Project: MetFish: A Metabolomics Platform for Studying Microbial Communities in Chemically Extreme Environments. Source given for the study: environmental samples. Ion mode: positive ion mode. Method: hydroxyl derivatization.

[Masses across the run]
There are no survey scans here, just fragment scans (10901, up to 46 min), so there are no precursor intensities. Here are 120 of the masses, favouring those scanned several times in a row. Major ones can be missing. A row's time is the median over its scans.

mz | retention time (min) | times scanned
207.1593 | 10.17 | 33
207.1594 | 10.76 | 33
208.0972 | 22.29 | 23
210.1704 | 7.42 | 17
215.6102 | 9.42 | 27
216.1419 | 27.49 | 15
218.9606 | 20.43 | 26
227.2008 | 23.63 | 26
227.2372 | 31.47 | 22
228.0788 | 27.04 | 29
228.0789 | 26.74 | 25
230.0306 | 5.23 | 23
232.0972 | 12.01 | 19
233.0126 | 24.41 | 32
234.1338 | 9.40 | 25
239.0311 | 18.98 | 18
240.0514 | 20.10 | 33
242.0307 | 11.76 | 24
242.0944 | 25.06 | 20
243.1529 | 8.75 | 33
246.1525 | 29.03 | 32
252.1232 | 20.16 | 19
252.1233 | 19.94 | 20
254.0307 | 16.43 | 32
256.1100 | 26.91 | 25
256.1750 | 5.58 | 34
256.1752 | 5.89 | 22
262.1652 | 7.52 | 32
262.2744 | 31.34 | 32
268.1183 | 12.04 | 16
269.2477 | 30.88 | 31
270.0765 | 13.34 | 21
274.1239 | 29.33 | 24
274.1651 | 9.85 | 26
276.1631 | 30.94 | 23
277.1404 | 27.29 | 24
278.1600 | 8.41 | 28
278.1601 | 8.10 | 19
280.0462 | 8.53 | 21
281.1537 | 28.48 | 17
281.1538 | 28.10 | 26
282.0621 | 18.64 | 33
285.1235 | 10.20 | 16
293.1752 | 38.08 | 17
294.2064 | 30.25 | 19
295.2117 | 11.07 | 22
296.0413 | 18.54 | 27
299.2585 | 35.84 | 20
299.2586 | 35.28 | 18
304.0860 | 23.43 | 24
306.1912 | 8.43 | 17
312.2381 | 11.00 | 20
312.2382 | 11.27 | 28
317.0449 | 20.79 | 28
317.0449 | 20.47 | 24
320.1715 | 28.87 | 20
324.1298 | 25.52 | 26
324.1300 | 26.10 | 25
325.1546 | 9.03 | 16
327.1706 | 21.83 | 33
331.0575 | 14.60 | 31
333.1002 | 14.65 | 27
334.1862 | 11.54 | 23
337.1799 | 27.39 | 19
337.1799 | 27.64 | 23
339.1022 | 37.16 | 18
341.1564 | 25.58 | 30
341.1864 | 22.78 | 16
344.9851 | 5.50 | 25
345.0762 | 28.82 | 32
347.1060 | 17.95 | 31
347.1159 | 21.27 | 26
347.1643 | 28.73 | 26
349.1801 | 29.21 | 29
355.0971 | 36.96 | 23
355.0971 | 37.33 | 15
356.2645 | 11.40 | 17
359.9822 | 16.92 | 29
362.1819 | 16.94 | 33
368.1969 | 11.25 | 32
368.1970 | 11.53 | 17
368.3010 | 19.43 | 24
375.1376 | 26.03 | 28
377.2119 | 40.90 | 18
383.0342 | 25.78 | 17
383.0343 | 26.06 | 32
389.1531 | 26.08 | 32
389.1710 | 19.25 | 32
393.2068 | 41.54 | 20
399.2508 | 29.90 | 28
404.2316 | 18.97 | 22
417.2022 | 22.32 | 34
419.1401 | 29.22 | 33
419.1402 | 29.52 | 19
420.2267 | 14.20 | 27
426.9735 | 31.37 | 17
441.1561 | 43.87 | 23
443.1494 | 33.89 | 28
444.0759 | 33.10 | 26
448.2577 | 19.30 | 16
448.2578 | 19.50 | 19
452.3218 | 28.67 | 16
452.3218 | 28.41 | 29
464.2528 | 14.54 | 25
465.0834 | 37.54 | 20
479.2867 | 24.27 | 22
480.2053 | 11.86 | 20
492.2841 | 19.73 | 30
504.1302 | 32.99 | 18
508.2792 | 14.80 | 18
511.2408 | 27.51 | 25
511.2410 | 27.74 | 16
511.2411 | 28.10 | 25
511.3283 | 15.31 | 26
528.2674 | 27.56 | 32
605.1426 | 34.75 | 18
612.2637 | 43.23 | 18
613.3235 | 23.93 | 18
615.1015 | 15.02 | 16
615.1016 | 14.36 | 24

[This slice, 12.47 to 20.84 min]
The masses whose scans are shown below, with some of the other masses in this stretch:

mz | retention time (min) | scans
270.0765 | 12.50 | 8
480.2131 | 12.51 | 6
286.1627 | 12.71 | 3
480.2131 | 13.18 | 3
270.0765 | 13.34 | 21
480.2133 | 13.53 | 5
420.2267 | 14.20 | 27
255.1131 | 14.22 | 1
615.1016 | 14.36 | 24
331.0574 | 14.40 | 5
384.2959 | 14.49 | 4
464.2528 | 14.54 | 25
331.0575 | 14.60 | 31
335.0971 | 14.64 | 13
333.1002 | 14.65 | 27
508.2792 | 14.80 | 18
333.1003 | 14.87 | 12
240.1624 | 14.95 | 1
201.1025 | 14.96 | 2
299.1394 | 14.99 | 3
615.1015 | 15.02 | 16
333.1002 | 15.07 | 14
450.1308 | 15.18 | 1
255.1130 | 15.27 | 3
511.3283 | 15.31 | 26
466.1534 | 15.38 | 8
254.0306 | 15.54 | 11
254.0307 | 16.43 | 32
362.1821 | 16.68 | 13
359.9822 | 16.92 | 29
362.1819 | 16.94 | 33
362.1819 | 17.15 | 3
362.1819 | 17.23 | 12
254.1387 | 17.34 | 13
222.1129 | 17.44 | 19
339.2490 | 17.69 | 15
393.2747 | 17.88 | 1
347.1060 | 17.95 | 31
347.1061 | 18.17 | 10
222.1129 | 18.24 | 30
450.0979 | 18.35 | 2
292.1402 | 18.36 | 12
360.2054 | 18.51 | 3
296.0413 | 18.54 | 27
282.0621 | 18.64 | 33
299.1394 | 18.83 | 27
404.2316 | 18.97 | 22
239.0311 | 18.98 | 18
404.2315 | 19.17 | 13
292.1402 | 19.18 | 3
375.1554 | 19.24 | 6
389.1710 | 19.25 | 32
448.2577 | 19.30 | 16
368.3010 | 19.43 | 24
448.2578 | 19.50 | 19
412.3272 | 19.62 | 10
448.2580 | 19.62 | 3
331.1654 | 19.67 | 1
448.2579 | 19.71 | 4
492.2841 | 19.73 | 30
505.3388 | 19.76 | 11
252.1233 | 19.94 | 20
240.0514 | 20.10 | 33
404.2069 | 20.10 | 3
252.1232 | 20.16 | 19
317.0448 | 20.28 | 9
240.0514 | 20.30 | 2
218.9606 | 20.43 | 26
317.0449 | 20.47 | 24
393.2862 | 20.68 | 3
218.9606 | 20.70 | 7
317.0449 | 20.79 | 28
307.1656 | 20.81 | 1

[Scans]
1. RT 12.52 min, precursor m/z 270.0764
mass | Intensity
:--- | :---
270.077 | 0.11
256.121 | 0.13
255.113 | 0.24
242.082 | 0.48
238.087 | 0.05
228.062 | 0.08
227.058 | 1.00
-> Ion C15H12NO4+, likely [M+H]+ of C15H11NO4; structure open. (p = 0.95).
Structure candidates for C15H11NO4 [M+H]+, most likely first:
2-methoxy-5-methyl-10H-acridine-1,4,9-trione, COC1=CC(=O)c2[nH]c3c(C)cccc3c(=O)c2C1=O (0.15)
none of these (0.85)

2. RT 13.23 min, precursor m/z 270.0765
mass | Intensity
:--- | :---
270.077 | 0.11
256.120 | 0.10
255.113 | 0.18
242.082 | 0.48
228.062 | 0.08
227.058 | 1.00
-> Ion C15H12NO4+, likely [M+H]+ of C15H11NO4; structure open. (p = 0.95).
Structure candidates for C15H11NO4 [M+H]+, most likely first:
2-methoxy-5-methyl-10H-acridine-1,4,9-trione, COC1=CC(=O)c2[nH]c3c(C)cccc3c(=O)c2C1=O (0.15)
none of these (0.85)

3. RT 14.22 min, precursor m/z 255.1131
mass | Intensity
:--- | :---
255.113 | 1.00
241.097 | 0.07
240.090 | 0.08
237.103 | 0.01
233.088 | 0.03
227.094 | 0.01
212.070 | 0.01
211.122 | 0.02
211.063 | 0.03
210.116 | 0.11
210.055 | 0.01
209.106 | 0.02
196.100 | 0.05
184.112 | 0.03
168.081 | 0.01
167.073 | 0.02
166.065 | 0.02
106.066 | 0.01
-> Assigned product ions: 184.112 C13H14N+, 166.065 C12H8N+. Ion formula C15H15N2O2+; adduct and structure open. (p = 1.00).
Structure candidates for C15H14N2O2 [M+H]+, most likely first:
C[N+](C)=C1C=CC(=Nc2ccc(C(=O)[O-])cc2)C=C1 (in silico) (0.09)
C[N+](C)=C1C=CC(=Nc2cccc(C(=O)[O-])c2)C=C1 (in silico) (0.05)
none of these (0.86)

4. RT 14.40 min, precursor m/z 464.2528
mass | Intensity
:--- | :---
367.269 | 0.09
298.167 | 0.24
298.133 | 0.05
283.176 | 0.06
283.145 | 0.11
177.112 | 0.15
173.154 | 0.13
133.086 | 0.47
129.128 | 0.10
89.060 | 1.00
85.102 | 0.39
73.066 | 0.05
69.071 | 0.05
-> Assigned product ions: 298.167 C15H24NO5+, 177.112 C8H17O4+, 173.154 C10H21O2+, 133.086 C6H13O3+, 89.060 C4H9O2+, 85.102 C6H13+. Ion formula C18H42NO10S+; adduct and structure open. (p = 0.96) Class: Organic sulfuric acids and derivatives.

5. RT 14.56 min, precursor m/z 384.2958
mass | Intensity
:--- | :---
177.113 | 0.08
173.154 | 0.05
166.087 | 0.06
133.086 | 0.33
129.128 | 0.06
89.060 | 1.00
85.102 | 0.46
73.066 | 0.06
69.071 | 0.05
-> Assigned ions: 89.060 C4H9O2+, 85.102 C6H13+. Ion C18H42NO7+, likely [M+NH4]+ of C18H38O7; structure open. (p = 0.99). Class: Organooxygen compounds.
Structure candidates for C18H38O7 [M+NH4]+, most likely first:
CCCCCCOCCOCCOCCOCCOCCOCCO (0.16)
CCC(C)CCOCCOCCOCCOCCOCCOCCO (0.10)
CC(C)CCCOCCOCCOCCOCCOCCOCCO (in silico) (0.04)
none of these (0.70)

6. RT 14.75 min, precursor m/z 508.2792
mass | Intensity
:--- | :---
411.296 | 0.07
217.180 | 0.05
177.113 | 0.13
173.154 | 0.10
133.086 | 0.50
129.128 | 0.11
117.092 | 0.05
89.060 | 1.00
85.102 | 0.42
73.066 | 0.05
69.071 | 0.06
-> Ion C20H46NO11S+, likely [M+NH4]+ of C20H42O11S; structure open. (p = 0.91). Class: Organic sulfuric acids and derivatives.
Structure candidates for C20H42O11S [M+NH4]+, most likely first:
CCCCCCOCCOCCOCCOCCOCCOCCOCCOS(=O)(=O)O (in silico) (0.17)
none of these (0.83)

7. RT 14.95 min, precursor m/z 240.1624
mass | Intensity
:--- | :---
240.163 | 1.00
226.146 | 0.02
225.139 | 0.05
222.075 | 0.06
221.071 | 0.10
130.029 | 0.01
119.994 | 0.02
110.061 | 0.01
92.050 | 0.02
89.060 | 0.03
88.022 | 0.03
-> No confident match or formula.

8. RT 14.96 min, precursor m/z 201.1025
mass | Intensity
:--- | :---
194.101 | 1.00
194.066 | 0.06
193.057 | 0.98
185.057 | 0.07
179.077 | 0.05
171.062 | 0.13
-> Ion formula C12H13N2O+; adduct and structure open. A better scan would help confirm this. Some main peaks are unassigned, so the spectrum may be mixed.

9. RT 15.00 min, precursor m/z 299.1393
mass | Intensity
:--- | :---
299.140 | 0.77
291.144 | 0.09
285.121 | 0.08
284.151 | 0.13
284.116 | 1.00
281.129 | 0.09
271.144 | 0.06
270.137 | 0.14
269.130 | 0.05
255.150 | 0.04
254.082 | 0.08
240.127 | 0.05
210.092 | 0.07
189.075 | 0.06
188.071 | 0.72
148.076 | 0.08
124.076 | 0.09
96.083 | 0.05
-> Assigned ions: 269.130 C16H17N2O2+, 254.082 C15H12NO3+, 210.092 C14H12NO+, 188.071 C11H10NO2+, 148.076 C9H10NO+, 124.076 C7H10NO+. Ion formula C17H19N2O3+; adduct and structure open. (p = 0.97)

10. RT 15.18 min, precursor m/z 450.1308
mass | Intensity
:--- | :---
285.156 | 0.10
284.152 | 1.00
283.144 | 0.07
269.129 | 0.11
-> Unknown.

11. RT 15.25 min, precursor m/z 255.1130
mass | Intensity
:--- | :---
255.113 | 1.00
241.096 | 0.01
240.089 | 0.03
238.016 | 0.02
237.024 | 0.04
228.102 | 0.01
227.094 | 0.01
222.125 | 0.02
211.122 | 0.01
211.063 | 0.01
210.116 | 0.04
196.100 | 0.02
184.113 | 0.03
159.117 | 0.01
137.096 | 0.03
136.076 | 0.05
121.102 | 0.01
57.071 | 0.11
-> Fragment formulas: 184.113 C13H14N+, 159.117 C12H15+, 136.076 C8H10NO+, 57.071 C4H9+. Ion formula C15H15N2O2+; adduct and structure open. (p = 0.95)

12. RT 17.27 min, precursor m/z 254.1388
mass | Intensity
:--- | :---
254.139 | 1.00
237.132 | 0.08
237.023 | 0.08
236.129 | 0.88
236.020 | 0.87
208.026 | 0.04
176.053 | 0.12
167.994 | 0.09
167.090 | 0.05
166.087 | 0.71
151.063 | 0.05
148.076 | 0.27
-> Assigned product ions: 236.129 C13H18NO3+, 166.087 C9H12NO2+, 148.076 C9H10NO+. Ion C13H20NO4+, likely [M+H]+ of C13H19NO4; structure open. (p = 0.95) Class: Benzene and substituted derivatives.

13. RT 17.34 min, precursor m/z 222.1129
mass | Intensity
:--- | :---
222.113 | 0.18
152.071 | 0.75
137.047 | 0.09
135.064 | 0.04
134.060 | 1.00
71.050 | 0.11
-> Ion C12H16NO3+, likely [M+H]+ of C12H15NO3; structure open. (p = 0.99). Class: Benzene and substituted derivatives.
Structure candidates for C12H15NO3 [M+H]+, most likely first:
CNc1ccc(C(=O)OCC=CCO)cc1 (in silico) (0.09)
oxolan-3-yl 4-(methylamino)benzoate, CNc1ccc(C(=O)OC2CCOC2)cc1 (0.05)
none of these (0.86)

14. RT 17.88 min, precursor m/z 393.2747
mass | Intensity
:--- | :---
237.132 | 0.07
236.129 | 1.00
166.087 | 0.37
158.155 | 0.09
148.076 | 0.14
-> Fragments with one fitting formula: 158.155 C9H20NO+, 148.076 C9H10NO+.

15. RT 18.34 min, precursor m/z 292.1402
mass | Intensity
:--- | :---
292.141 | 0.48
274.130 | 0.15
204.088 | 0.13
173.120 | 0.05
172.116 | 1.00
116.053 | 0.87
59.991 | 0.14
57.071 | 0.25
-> Peaks explained: 172.116 C9H18NS+, 116.053 C5H10NS+. Ion formula C13H26NO2S2+; adduct and structure open. (p = 1.00)

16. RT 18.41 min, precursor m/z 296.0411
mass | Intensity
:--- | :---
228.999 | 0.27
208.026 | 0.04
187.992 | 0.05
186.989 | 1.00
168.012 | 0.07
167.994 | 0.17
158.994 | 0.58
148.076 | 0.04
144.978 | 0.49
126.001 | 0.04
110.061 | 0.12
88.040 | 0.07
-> Fragment formulas: 186.989 C7H7O2S2+, 158.994 C6H7OS2+. Ion C13H14NO3S2+, likely [M+H]+ of C13H13NO3S2; structure open. (p = 0.81)

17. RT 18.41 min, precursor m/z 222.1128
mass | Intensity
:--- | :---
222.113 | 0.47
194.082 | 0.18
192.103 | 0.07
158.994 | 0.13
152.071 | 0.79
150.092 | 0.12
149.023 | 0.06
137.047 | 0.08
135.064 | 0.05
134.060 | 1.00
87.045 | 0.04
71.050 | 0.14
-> Peaks explained: 152.071 C8H10NO2+, 134.060 C8H8NO+. Ion C12H16NO3+, likely [M+H]+ of C12H15NO3; structure open. (p = 0.98). Class: Benzene and substituted derivatives.
Structure candidates for C12H15NO3 [M+H]+, most likely first:
oxolan-3-yl 4-(methylamino)benzoate, CNc1ccc(C(=O)OC2CCOC2)cc1 (0.09)
CNc1ccc(C(=O)OCC=CCO)cc1 (in silico) (0.05)
none of these (0.86)

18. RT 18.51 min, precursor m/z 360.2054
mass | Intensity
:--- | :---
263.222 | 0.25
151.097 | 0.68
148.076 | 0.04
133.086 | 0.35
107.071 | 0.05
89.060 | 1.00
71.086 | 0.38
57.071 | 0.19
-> Peaks explained: 151.097 C6H15O4+, 89.060 C4H9O2+, 71.086 C5H11+. [M+NH4]+ of C14H30O7S, probably 2-[2-(2-octoxyethoxy)ethoxy]ethyl hydrogen sulfate, CCCCCCCCOCCOCCOCCOS(=O)(=O)O. (p = 0.74). Class: Organic sulfuric acids and derivatives.
Structure candidates for C14H30O7S [M+NH4]+, most likely first:
2-[2-(2-octoxyethoxy)ethoxy]ethyl hydrogen sulfate, CCCCCCCCOCCOCCOCCOS(=O)(=O)O (0.74)
none of these (0.26)

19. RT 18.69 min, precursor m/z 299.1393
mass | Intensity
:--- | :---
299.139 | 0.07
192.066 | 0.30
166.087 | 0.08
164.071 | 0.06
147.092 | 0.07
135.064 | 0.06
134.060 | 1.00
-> Fragments: 192.066 C10H10NO3+, 166.087 C9H12NO2+, 164.071 C9H10NO2+, 147.092 C9H11N2+, 134.060 C8H8NO+. Ion C17H19N2O3+, likely [M+H]+ of C17H18N2O3; structure open. (p = 0.71)

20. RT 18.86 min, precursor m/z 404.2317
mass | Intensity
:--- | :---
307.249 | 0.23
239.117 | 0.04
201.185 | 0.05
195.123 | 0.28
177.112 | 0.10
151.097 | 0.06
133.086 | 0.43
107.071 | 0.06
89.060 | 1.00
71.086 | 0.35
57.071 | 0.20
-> Assigned ions: 195.123 C8H19O5+, 133.086 C6H13O3+, 89.060 C4H9O2+, 71.086 C5H11+. Ion C16H38NO8S+, likely [M+NH4]+ of C16H34O8S; structure open. (p = 0.96). Class: Organic sulfuric acids and derivatives.
Structure candidates for C16H34O8S [M+NH4]+, most likely first:
CCCCCCCCOCCOCCOCCOCCOS(=O)(=O)O (in silico) (0.20)
CCCCC(CC)COCCOCCOCCOCCOS(=O)(=O)O (0.04)
none of these (0.76)

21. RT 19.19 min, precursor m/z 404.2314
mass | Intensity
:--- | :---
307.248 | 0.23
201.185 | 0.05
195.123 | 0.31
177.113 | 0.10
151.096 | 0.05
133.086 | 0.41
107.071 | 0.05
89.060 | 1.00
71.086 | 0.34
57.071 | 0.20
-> Assigned product ions: 195.123 C8H19O5+, 133.086 C6H13O3+, 89.060 C4H9O2+, 71.086 C5H11+. Ion C16H38NO8S+, likely [M+NH4]+ of C16H34O8S; structure open. (p = 0.96). Class: Organic sulfuric acids and derivatives.
Structure candidates for C16H34O8S [M+NH4]+, most likely first:
CCCCCCCCOCCOCCOCCOCCOS(=O)(=O)O (in silico) (0.20)
CCCCC(CC)COCCOCCOCCOCCOS(=O)(=O)O (0.04)
none of these (0.76)

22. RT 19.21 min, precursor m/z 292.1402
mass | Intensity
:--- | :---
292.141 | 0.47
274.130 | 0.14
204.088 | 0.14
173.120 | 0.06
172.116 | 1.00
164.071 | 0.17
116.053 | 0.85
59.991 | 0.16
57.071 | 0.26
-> Fragments: 172.116 C9H18NS+, 116.053 C5H10NS+, 57.071 C4H9+. Ion formula C13H26NO2S2+; adduct and structure open. (p = 1.00)

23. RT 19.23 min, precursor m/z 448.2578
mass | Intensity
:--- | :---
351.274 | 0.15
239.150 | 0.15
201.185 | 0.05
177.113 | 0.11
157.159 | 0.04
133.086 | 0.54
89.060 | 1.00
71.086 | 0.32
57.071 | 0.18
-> Ion C18H42NO9S+, likely [M+NH4]+ of C18H38O9S; structure open. (p = 0.93). Class: Organic sulfuric acids and derivatives.
Structure candidates for C18H38O9S [M+NH4]+, most likely first:
CCCCCCCCOCCOCCOCCOCCOCCOS(=O)(=O)O (0.53)
none of these (0.47)

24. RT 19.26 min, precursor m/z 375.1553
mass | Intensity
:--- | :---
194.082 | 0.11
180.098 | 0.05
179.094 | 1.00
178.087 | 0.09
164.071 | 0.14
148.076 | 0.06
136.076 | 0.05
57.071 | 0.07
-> Fragments with one fitting formula: 148.076 C9H10NO+. Ranked ion formulas (unconfirmed): C19H23N2O6+, score 0.84. Top candidate: [M+H]+ of C19H22N2O6.

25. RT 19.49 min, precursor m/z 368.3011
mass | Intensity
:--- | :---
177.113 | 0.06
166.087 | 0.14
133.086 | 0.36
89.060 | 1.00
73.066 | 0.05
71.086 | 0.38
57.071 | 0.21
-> Assigned product ions: 177.113 C8H17O4+, 133.086 C6H13O3+, 89.060 C4H9O2+, 73.066 C4H9O+, 71.086 C5H11+, 57.071 C4H9+. Ion C18H42NO6+, likely [M+NH4]+ of C18H38O6; structure open. (p = 0.98). Class: Organooxygen compounds.
Structure candidates for C18H38O6 [M+NH4]+, most likely first:
3,6,9,12,15-Pentaoxatricosan-1-ol, CCCCCCCCOCCOCCOCCOCCOCCO (0.29)
CCC(C)CCCCOCCOCCOCCOCCOCCO (0.11)
none of these (0.60)

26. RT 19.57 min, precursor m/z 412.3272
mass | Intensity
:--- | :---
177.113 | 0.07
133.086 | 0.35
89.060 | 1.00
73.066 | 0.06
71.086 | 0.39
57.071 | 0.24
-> Ion C20H46NO7+, likely [M+NH4]+ of C20H42O7; structure open. (p = 0.99) Class: Organooxygen compounds.

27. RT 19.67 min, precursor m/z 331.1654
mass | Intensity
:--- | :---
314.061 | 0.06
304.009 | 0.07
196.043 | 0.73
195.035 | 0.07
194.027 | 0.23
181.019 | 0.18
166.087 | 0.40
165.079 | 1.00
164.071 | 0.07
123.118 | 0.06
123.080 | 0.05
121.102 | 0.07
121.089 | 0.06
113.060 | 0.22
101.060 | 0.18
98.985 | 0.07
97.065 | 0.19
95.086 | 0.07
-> Ion formula probably C18H23N2O4+. (p = 0.60)

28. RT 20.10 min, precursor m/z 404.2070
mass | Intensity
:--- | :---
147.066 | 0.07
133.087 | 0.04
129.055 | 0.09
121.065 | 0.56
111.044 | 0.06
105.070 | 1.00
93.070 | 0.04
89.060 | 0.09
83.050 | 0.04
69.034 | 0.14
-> Fragment formulas: 129.055 C6H9O3+, 121.065 C8H9O+, 105.070 C8H9+, 69.034 C4H5O+. Ion C22H30NO6+, likely [M+NH4]+ of C22H26O6; structure open. (p = 0.97).
Structure candidates for C22H26O6 [M+NH4]+, most likely first:
Cc1ccc(C2OC3COC(c4ccc(C)cc4)OC3C(C(O)CO)O2)cc1 (0.47)
Cc1ccc(C2OCC(C(O)C(O)C3COC(c4ccc(C)cc4)O3)O2)cc1 (0.09)
Cc1ccccc1C1OC2COC(c3ccccc3C)OC2C(C(O)CO)O1 (0.04)
Cc1ccc(C2OCC(C3OC(c4ccc(C)cc4)OC3C(O)CO)O2)cc1 (0.03)
none of these (0.37)

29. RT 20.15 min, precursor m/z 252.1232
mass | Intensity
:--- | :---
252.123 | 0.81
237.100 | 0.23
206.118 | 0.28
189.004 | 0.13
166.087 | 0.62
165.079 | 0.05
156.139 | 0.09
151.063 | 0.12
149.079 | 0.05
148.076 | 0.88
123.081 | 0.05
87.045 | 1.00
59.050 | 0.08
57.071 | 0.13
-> Peaks explained: 148.076 C9H10NO+, 87.045 C4H7O2+. Ion C13H18NO4+, likely [M+H]+ of C13H17NO4; structure open. (p = 0.98) Class: Benzene and substituted derivatives.

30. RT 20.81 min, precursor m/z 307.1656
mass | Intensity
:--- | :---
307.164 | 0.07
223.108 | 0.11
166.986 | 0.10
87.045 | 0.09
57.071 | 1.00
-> Fragment formulas: 223.108 C11H15N2O3+, 87.045 C4H7O2+, 57.071 C4H9+. Ion formula probably C16H23N2O4+. (p = 0.57)

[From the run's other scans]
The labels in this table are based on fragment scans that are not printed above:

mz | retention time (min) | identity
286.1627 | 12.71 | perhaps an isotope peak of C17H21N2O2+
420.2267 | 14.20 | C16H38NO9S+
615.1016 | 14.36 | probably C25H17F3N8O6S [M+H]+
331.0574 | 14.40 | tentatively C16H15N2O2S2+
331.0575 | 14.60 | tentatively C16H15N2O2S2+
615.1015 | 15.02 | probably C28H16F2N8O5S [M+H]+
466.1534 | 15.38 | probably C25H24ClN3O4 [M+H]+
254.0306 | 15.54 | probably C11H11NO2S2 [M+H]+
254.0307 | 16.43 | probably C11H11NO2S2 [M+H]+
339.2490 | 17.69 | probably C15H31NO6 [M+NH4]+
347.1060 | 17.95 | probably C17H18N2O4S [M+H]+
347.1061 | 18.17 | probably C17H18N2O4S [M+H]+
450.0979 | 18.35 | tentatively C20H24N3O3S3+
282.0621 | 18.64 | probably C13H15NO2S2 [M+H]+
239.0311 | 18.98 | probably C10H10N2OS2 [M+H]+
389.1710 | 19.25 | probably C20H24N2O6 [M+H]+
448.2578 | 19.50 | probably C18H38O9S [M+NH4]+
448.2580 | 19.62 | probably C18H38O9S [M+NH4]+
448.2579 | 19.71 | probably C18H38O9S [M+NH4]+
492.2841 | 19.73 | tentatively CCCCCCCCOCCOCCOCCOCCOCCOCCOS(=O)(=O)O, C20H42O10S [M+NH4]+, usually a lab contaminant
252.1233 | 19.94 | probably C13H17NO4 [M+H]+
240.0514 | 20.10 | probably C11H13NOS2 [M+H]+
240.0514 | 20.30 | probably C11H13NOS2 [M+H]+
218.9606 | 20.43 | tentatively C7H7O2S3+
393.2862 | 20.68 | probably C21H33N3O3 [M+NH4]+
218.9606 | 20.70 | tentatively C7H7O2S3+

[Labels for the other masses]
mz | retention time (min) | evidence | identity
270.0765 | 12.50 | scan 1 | probably C15H11NO4 [M+H]+
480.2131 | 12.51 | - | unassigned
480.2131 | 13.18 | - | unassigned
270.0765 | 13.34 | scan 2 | probably C15H11NO4 [M+H]+
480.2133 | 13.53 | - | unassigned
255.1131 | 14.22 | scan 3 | C15H15N2O2+
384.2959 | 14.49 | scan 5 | probably C18H38O7 [M+NH4]+
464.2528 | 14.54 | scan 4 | C18H42NO10S+
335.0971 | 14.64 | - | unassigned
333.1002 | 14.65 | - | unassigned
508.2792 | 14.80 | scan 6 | probably C20H42O11S [M+NH4]+
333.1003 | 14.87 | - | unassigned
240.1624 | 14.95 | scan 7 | unassigned
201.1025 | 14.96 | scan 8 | probably C12H13N2O+ (the spectrum may be mixed)
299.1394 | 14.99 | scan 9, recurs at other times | C17H19N2O3+ (perhaps background, or a peak's tail)
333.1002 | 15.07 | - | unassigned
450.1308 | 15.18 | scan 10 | unassigned
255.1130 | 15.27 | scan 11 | C15H15N2O2+
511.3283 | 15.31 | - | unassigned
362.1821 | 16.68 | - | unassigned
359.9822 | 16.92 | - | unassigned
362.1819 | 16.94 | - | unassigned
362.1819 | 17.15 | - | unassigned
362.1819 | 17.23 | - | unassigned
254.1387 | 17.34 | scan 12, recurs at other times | probably C13H19NO4 [M+H]+ (perhaps background, or a peak's tail)
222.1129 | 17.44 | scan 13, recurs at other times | probably C12H15NO3 [M+H]+ (perhaps background, or a peak's tail)
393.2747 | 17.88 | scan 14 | unassigned
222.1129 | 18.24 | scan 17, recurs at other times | probably C12H15NO3 [M+H]+ (perhaps background, or a peak's tail)
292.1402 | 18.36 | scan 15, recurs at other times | C13H26NO2S2+ (perhaps background, or a peak's tail)
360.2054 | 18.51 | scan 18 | likely 2-[2-(2-octoxyethoxy)ethoxy]ethyl hydrogen sulfate, C14H30O7S [M+NH4]+, usually a lab contaminant
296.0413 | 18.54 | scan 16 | probably C13H13NO3S2 [M+H]+
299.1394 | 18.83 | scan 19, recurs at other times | probably C17H18N2O3 [M+H]+ (perhaps background, or a peak's tail)
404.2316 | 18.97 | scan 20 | probably C16H34O8S [M+NH4]+
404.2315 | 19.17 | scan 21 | probably C16H34O8S [M+NH4]+
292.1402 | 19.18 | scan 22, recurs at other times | C13H26NO2S2+ (perhaps background, or a peak's tail)
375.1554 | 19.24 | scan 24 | unassigned
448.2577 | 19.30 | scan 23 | probably C18H38O9S [M+NH4]+
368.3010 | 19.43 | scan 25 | probably C18H38O6 [M+NH4]+
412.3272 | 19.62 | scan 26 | probably C20H42O7 [M+NH4]+
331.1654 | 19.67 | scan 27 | tentatively C18H23N2O4+
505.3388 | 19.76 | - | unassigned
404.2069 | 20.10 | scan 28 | probably C22H26O6 [M+NH4]+
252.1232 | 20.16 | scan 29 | probably C13H17NO4 [M+H]+
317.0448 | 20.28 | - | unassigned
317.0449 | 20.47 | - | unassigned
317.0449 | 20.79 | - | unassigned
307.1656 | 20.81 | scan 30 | tentatively C16H23N2O4+